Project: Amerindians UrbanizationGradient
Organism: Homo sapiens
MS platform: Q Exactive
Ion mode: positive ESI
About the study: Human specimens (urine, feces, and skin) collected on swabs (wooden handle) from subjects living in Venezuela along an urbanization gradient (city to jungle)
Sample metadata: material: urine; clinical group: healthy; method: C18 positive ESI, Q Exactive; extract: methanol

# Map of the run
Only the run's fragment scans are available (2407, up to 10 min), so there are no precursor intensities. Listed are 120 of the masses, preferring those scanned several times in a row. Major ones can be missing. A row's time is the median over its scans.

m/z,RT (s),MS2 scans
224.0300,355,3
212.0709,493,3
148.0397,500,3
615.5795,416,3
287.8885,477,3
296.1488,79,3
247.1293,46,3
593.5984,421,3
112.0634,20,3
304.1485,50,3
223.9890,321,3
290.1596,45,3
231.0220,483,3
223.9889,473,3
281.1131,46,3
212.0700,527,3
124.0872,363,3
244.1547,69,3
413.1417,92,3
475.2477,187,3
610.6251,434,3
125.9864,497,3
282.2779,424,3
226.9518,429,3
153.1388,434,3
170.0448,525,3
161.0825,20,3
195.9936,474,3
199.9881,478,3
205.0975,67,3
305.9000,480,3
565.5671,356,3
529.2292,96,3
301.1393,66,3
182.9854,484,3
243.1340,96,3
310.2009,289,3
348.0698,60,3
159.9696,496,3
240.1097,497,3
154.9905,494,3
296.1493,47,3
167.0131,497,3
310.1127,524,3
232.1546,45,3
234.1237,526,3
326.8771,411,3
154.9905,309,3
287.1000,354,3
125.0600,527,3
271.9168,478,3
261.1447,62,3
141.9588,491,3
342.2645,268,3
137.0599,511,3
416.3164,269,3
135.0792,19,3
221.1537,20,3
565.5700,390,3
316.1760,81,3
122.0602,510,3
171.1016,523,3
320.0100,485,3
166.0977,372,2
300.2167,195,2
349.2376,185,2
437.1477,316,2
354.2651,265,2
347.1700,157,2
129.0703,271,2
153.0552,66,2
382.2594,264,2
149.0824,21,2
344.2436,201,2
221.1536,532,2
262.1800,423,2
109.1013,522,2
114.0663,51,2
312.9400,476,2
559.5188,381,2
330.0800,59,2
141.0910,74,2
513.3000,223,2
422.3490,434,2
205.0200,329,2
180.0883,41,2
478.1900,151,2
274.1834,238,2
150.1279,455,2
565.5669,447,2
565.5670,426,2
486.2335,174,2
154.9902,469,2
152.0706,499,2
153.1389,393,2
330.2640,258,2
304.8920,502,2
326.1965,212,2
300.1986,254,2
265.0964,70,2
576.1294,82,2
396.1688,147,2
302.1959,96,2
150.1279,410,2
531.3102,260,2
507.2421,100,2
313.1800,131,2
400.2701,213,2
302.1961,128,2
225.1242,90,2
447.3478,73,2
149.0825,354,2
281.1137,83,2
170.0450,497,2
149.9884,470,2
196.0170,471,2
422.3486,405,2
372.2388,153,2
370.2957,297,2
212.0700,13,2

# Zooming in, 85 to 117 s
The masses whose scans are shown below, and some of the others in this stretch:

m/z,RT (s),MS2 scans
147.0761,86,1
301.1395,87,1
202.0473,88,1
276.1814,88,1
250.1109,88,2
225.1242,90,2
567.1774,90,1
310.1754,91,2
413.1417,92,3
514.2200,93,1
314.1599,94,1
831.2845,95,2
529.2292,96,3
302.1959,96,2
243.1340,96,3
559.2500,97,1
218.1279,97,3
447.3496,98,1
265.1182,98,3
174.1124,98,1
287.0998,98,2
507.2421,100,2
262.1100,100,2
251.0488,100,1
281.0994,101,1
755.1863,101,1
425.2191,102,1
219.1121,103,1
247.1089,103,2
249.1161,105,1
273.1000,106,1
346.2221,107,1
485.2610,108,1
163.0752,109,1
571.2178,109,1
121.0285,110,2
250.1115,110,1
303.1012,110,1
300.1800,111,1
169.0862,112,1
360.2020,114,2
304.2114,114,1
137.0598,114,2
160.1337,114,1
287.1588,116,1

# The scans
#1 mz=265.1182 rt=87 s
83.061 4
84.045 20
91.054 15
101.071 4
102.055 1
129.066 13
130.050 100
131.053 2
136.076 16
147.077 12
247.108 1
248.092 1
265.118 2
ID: Level 2: Phenylacetylglutamine | C13H16N2O4 | [M+H]+ | NC(=O)CCC(NC(=O)Cc1ccccc1)C(=O)O. Belongs to Organic acids and derivatives > Carboxylic acids and derivatives.
Assigned peaks:
  265.118 precursor
  248.092 C13H14NO4+ loss of NH3
  247.108 C13H15N2O3+ loss of H2O
  147.077 C5H11N2O3+ from *NC(CCC(N)=O)C(=O)O
  136.076 C8H10NO+ from *NC(=O)Cc1ccccc1
  130.050 C5H8NO3+ from *C(CCC(N)=O)C(=O)O
  129.066 C5H9N2O2+ loss of C8H8O2
  102.055 C4H8NO2+ loss of C9H9NO2
  101.071 C4H9N2O+ loss of C9H8O3
  91.054 C7H7+ benzyl/tropylium
  84.045 C4H6NO+ loss of C9H11NO3
  83.061 C4H7N2+ loss of C9H10O4

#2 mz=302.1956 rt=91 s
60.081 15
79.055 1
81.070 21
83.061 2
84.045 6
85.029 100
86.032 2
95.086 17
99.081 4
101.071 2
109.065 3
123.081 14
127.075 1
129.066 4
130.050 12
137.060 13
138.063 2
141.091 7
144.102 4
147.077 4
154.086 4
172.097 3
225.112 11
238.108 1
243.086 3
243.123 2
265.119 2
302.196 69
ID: Lipid: CAR 8:1;O (C15H27NO5, [M+H]+).
Assigned peaks:
  302.196 precursor
  225.112 C12H17O4+
  154.086 C8H12NO2+ loss of C7H16O3
  141.091 C8H13O2+ loss of C7H15NO3
  137.060 C8H9O2+
  130.050 C5H8NO3+ loss of C10H20O2
  123.081 C8H11O+ loss of C7H17NO4
  95.086 C7H11+
  85.029 C4H5O2+
  84.045 C4H6NO+
  81.070 C6H9+
  60.081 C3H10N+

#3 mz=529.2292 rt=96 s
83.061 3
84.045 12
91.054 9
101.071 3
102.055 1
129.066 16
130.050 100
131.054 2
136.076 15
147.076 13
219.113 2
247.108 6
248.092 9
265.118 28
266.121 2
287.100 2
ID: The ion is C26H33N4O8+. Class: Carboxylic acids and derivatives.
Assigned peaks:
  265.118 C13H17N2O4+
  248.092 C13H14NO4+
  247.108 C13H15N2O3+
  147.076 C5H11N2O3+
  136.076 C8H10NO+
  130.050 C5H8NO3+
  129.066 C5H9N2O2+
  91.054 C7H7+
  84.045 C4H6NO+

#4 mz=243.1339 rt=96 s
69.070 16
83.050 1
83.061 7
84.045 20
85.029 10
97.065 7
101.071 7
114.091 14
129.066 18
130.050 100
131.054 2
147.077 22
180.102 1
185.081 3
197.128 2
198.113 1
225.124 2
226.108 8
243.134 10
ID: The ion is C11H19N2O4+. Class: Carboxylic acids and derivatives.
Assigned peaks:
  243.134 precursor
  226.108 C11H16NO4+ loss of NH3
  147.077 C5H11N2O3+ loss of C6H8O
  130.050 C5H8NO3+ loss of C6H11NO
  129.066 C5H9N2O2+ loss of C6H10O2
  114.091 C6H12NO+ loss of C5H7NO3
  101.071 C4H9N2O+ loss of C7H10O3
  97.065 C6H9O+ loss of C5H10N2O3
  85.029 C4H5O2+ loss of C7H14N2O2
  84.045 C4H6NO+ loss of C7H13NO3
  83.061 C4H7N2+ loss of C7H12O4
  69.070 C5H9+ loss of C6H10N2O4

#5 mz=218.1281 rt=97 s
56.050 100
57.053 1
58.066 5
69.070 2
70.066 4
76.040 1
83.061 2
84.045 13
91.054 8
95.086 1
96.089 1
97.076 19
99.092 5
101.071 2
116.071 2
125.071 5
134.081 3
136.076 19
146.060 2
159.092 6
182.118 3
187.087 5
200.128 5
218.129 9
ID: Formula C12H15N3O, ion [M+H]+. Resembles Noramidopyrine (n1(C)c(C)c(NC)c(=O)n1-c1ccccc1) but not peak for peak; possibly an isomer. Class: Organoheterocyclic compounds > Azoles.
Assigned peaks:
  218.129 precursor
  159.092 C10H11N2+ loss of C2H5NO
  97.076 C5H9N2+ loss of C7H7NO
  83.061 C4H7N2+ loss of C8H9NO
  70.066 C4H8N+ loss of C8H8N2O
  58.066 C3H8N+ loss of C9H8N2O
  56.050 C3H6N+ loss of C9H10N2O

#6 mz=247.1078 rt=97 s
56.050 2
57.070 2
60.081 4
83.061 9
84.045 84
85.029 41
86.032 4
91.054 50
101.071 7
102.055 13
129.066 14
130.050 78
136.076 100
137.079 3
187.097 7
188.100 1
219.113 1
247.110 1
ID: C13H16N2O4, seen as [M+H-H2O]+; assigned to Phenylacetylglutamine, NC(=O)CCC(NC(=O)Cc1ccccc1)C(=O)O. Class: Carboxylic acids and derivatives.
Assigned peaks:
  247.110 precursor
  136.076 C8H10NO+ from *NC(=O)Cc1ccccc1
  130.050 C5H8NO3+ from *C(CCC(N)=O)C(=O)O
  129.066 C5H9N2O2+ loss of C8H6O
  102.055 C4H8NO2+ loss of C9H7NO
  101.071 C4H9N2O+ loss of C9H6O2
  91.054 C7H7+ benzyl/tropylium
  85.029 C4H5O2+ loss of C9H10N2O
  84.045 C4H6NO+ loss of C9H9NO2
  83.061 C4H7N2+ loss of C9H8O3
  60.081 C3H10N+ loss of C10H5NO3
Candidates, with the chance of each:
  Phenylacetylglutamine, NC(=O)CCC(NC(=O)Cc1ccccc1)C(=O)O as [M+H-H2O]+ 0.90
  Antineoplaston A10, O=C1CCC(NC(=O)Cc2ccccc2)C(=O)N1 as [M+H]+ 0.07
  not listed 0.03

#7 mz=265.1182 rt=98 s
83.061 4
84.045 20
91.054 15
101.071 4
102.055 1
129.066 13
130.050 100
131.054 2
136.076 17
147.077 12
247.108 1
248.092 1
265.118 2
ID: Putatively Phenylacetylglutamine (C13H16N2O4, [M+H]+): NC(=O)CCC(NC(=O)Cc1ccccc1)C(=O)O. Compound class: Carboxylic acids and derivatives.
Assigned peaks:
  265.118 precursor
  248.092 C13H14NO4+ loss of NH3
  247.108 C13H15N2O3+ loss of H2O
  147.077 C5H11N2O3+ from *NC(CCC(N)=O)C(=O)O
  136.076 C8H10NO+ from *NC(=O)Cc1ccccc1
  130.050 C5H8NO3+ from *C(CCC(N)=O)C(=O)O
  129.066 C5H9N2O2+ loss of C8H8O2
  102.055 C4H8NO2+ loss of C9H9NO2
  101.071 C4H9N2O+ loss of C9H8O3
  91.054 C7H7+ benzyl/tropylium
  84.045 C4H6NO+ loss of C9H11NO3
  83.061 C4H7N2+ loss of C9H10O4

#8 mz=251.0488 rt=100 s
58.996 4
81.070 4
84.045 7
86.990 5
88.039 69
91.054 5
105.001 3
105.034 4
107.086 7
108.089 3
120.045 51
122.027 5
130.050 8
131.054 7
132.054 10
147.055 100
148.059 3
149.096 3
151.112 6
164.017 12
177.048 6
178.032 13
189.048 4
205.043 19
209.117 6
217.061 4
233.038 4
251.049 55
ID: Ion formula probably C11H11N2O3S+.
Assigned peaks:
  251.049 precursor
  205.043 C10H9N2OS+ loss of CH2O2
  189.048 C10H9N2S+ loss of CH2O3
  178.032 C9H8NOS+ loss of C2H3NO2
  177.048 C9H9N2S+ loss of C2H2O3
  164.017 C8H6NOS+ loss of C3H5NO2
  147.055 C8H7N2O+ loss of C3H4O2S
  130.050 C5H8NO3+ loss of C6H3NS
  120.045 C7H6NO+ loss of C4H5NO2S
  107.086 C8H11+ loss of C3N2O3S
  105.034 C7H5O+ loss of C4H6N2O2S
  91.054 C7H7+ loss of C4H4N2O3S
  88.039 C3H6NO2+ loss of C8H5NOS
  86.990 C3H3OS+ loss of C8H8N2O2
  84.045 C4H6NO+ loss of C7H5NO2S
  58.996 C2H3S+ loss of C9H8N2O3

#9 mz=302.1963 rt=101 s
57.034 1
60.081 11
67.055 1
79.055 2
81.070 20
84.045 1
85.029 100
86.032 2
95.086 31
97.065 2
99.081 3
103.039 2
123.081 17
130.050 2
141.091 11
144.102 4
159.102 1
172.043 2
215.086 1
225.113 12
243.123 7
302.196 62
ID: Level 3: CAR 8:1;O | C15H27NO5 | [M+H]+.
Assigned peaks:
  302.196 precursor
  243.123 C12H19O5+ loss of C3H9N
  225.113 C12H17O4+
  144.102 C7H14NO2+ loss of C8H14O3
  141.091 C8H13O2+ loss of C7H15NO3
  123.081 C8H11O+ loss of C7H17NO4
  95.086 C7H11+
  85.029 C4H5O2+
  81.070 C6H9+
  60.081 C3H10N+

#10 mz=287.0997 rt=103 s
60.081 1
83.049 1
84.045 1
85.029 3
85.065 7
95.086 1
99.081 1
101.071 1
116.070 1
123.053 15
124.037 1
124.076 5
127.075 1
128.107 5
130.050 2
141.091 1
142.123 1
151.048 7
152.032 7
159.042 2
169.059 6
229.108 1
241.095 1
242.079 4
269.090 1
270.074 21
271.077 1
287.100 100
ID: C13H16N2O4, seen as [M+Na]+; assigned to Phenylacetylglutamine, NC(=O)CCC(NC(=O)Cc1ccccc1)C(=O)O. Class: Carboxylic acids and derivatives.
Assigned peaks:
  287.100 precursor
  270.074 C13H13NNaO4+ loss of NH3
  269.090 C13H14N2NaO3+ loss of H2O
  242.079 C12H13NNaO3+ loss of CH3NO
  241.095 C12H14N2NaO2+ loss of CH2O2
  169.059 C5H10N2NaO3+ loss of C8H6O
  159.042 C8H8NaO2+ loss of C5H8N2O2
  152.032 C5H7NNaO3+ loss of C8H9NO
  151.048 C5H8N2NaO2+ loss of C8H8O2
  130.050 C5H8NO3+ from *C(CCC(N)=O)C(=O)O
  128.107 C7H14NO+ loss of C6H2NNaO3
  127.075 C7H11O2+ loss of C6H5N2NaO2
  124.076 C7H10NO+ loss of C6H6NNaO3
  124.037 C4H7NNaO2+ loss of C9H9NO2
  123.053 C4H8N2NaO+ loss of C9H8O3
  85.065 C5H9O+
  85.029 C4H5O2+
  84.045 C4H6NO+
  60.081 C3H10N+
Candidates for C13H16N2O4 [M+Na]+, with the chance of each:
  Phenylacetylglutamine, NC(=O)CCC(NC(=O)Cc1ccccc1)C(=O)O 0.91
  not listed 0.09

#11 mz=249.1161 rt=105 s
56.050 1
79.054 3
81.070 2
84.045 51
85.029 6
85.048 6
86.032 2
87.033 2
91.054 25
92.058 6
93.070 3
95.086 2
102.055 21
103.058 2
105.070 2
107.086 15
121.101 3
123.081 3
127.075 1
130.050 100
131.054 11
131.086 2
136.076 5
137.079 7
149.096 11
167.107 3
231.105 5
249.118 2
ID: Small ions: 107.086 C8H11+, 91.054 C7H7+, 85.029 C4H5O2+. No confident formula. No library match.

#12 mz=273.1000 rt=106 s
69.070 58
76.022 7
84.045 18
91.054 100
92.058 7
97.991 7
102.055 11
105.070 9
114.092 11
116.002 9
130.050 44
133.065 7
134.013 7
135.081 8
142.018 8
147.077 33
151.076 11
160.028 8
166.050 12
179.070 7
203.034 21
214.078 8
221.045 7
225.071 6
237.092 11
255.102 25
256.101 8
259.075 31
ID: Small ions: 147.077 C5H11N2O3+, 135.081 C9H11O+, 130.050 C5H8NO3+, 114.092 C6H12NO+, 105.070 C8H9+, 102.055 C4H8NO2+, 91.054 C7H7+, 84.045 C4H6NO+, 69.070 C5H9+. Tentative formulas, best first: C11H18N2O4P+ 0.16. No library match.

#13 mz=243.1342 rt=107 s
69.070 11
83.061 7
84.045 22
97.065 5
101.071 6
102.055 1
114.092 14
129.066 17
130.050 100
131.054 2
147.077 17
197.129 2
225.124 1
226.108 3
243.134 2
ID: The ion is C11H19N2O4+. Class: Carboxylic acids and derivatives.
Assigned peaks:
  243.134 precursor
  147.077 C5H11N2O3+ loss of C6H8O
  130.050 C5H8NO3+ loss of C6H11NO
  129.066 C5H9N2O2+ loss of C6H10O2
  114.092 C6H12NO+ loss of C5H7NO3
  101.071 C4H9N2O+ loss of C7H10O3
  97.065 C6H9O+ loss of C5H10N2O3
  84.045 C4H6NO+ loss of C7H13NO3
  83.061 C4H7N2+ loss of C7H12O4
  69.070 C5H9+ loss of C6H10N2O4

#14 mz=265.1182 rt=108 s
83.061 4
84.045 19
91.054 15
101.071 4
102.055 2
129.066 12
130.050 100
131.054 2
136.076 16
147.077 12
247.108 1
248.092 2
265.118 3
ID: [M+H]+, C13H16N2O4, C(C(=O)NC(CCC(N)=O)C(=O)O)c1ccccc1, Phenylacetylglutamine [level 2]. Belongs to Organic acids and derivatives / Carboxylic acids and derivatives.
Assigned peaks:
  265.118 precursor
  248.092 C13H14NO4+ loss of NH3
  247.108 C13H15N2O3+ loss of H2O
  147.077 C5H11N2O3+ from *NC(CCC(N)=O)C(=O)O
  136.076 C8H10NO+ from *NC(=O)Cc1ccccc1
  130.050 C5H8NO3+ from *C(CCC(N)=O)C(=O)O
  129.066 C5H9N2O2+ loss of C8H8O2
  102.055 C4H8NO2+ loss of C9H9NO2
  101.071 C4H9N2O+ loss of C9H8O3
  91.054 C7H7+ benzyl/tropylium
  84.045 C4H6NO+ loss of C9H11NO3
  83.061 C4H7N2+ loss of C9H10O4

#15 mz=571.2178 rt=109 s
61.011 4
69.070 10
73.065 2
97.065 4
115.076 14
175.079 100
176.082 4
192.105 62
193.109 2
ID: Small ions: 115.076 C6H11O2+, 69.070 C5H9+. No confident formula. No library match.

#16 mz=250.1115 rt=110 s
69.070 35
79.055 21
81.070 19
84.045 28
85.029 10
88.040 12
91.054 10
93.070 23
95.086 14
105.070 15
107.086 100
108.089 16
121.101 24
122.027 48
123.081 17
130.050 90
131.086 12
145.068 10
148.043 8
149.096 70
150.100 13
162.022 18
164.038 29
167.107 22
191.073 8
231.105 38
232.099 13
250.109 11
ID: Ion C10H20NO4S+, likely [M+H]+ of C10H19NO4S; structure open. Class: Carboxylic acids and derivatives.
Assigned peaks:
  250.109 precursor
  191.073 C8H15O3S+ loss of C2H5NO
  167.107 C10H15O2+
  164.038 C5H10NO3S+ loss of C5H10O
  162.022 C5H8NO3S+ loss of C5H12O
  149.096 C10H13O+
  148.043 C5H10NO2S+ loss of C5H10O2
  145.068 C7H13OS+ loss of C3H7NO3
  131.086 C10H11+
  130.050 C5H8NO3+ loss of C5H12OS
  123.081 C8H11O+
  122.027 C3H8NO2S+ loss of C7H12O2
  121.101 C9H13+
  107.086 C8H11+
  105.070 C8H9+
  95.086 C7H11+ loss of C3H9NO4S
  93.070 C7H9+
  91.054 C7H7+
  88.040 C3H6NO2+ loss of C7H14O2S
  85.029 C4H5O2+ loss of C6H15NO2S
  84.045 C4H6NO+ loss of C6H14O3S
  81.070 C6H9+ loss of C4H11NO4S
  79.055 C6H7+
  69.070 C5H9+ loss of C5H11NO4S

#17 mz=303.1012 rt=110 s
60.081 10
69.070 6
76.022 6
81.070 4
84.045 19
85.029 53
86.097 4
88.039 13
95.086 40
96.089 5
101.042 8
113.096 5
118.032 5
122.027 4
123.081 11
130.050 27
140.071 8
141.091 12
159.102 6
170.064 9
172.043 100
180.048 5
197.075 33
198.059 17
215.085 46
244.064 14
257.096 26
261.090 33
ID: Ion C12H19N2O5S+, likely [M+H]+ of C12H18N2O5S; structure open. Class: Carboxylic acids and derivatives.
Assigned peaks:
  261.090 C10H17N2O4S+ loss of C2H2O
  257.096 C11H17N2O3S+ loss of CH2O2
  244.064 C10H14NO4S+ loss of C2H5NO
  215.085 C9H15N2O2S+ loss of C3H4O3
  198.059 C9H12NO2S+ loss of C3H7NO3
  197.075 C9H13N2OS+ loss of C3H6O4
  180.048 C9H10NOS+ loss of C3H9NO4
  172.043 C7H10NO2S+ loss of C5H9NO3
  170.064 C8H12NOS+ loss of C4H7NO4
  159.102 C8H15O3+ loss of C4H4N2O2S
  141.091 C8H13O2+ loss of C4H6N2O3S
  140.071 C7H10NO2+ loss of C5H9NO3S
  130.050 C5H8NO3+ loss of C7H11NO2S
  123.081 C8H11O+ loss of C4H8N2O4S
  122.027 C3H8NO2S+ loss of C9H11NO3
  118.032 C4H8NOS+ loss of C8H11NO4
  113.096 C7H13O+ loss of C5H6N2O4S
  101.042 C5H9S+
  95.086 C7H11+
  88.039 C3H6NO2+
  85.029 C4H5O2+
  84.045 C4H6NO+
  76.022 C2H6NS+
  69.070 C5H9+
  60.081 C3H10N+

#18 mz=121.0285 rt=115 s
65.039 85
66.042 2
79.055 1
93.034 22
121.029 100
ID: The ion is C7H5O2+.
Assigned peaks:
  121.029 precursor
  93.034 C6H5O+ loss of CO
  65.039 C5H5+ loss of C2O2

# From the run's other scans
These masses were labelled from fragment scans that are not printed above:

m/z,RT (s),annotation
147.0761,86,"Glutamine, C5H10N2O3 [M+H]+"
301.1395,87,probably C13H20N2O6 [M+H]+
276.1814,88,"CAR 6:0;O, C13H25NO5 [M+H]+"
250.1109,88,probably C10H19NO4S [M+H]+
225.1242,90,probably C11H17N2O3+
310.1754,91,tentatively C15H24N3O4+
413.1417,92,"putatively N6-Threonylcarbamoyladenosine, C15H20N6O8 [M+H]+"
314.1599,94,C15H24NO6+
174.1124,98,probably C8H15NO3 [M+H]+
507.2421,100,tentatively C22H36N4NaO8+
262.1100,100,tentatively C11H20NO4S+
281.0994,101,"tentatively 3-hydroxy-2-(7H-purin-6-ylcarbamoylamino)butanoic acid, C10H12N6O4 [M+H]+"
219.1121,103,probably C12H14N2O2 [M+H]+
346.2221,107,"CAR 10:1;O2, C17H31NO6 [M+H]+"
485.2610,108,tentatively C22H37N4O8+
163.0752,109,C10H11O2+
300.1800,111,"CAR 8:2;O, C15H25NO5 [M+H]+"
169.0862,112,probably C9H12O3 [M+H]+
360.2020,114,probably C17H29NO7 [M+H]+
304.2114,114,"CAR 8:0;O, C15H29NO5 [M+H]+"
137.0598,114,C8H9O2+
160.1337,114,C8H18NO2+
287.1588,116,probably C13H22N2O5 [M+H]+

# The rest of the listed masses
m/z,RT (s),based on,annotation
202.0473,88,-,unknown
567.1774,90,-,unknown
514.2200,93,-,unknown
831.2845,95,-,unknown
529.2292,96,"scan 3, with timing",probably [2M+H]+ of the molecule that gives 287.0998 (Phenylacetylglutamine)
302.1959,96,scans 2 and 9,"CAR 8:1;O, C15H27NO5 [M+H]+"
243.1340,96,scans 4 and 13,C11H19N2O4+
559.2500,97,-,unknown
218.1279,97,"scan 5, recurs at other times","tentatively Noramidopyrine or an isomer, C12H15N3O [M+H]+ (perhaps background, or a peak's tail)"
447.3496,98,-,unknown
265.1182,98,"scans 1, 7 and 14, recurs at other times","putatively Phenylacetylglutamine, C13H16N2O4 [M+H]+ (perhaps background, or a peak's tail)"
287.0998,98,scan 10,"Phenylacetylglutamine, C13H16N2O4 [M+Na]+"
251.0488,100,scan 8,tentatively C11H11N2O3S+
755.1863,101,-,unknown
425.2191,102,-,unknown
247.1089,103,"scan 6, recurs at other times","Phenylacetylglutamine, C13H16N2O4 [M+H-H2O]+ (perhaps background, or a peak's tail)"
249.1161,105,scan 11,unknown
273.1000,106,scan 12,unknown
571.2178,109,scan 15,unknown
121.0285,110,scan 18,C7H5O2+
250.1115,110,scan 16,probably C10H19NO4S [M+H]+
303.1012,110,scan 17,probably C12H18N2O5S [M+H]+

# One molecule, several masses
- At 98 s, 2 masses probably come from one molecule, Phenylacetylglutamine (C13H16N2O4): 287.0998 [M+Na]+ and 529.2292 [2M+H]+.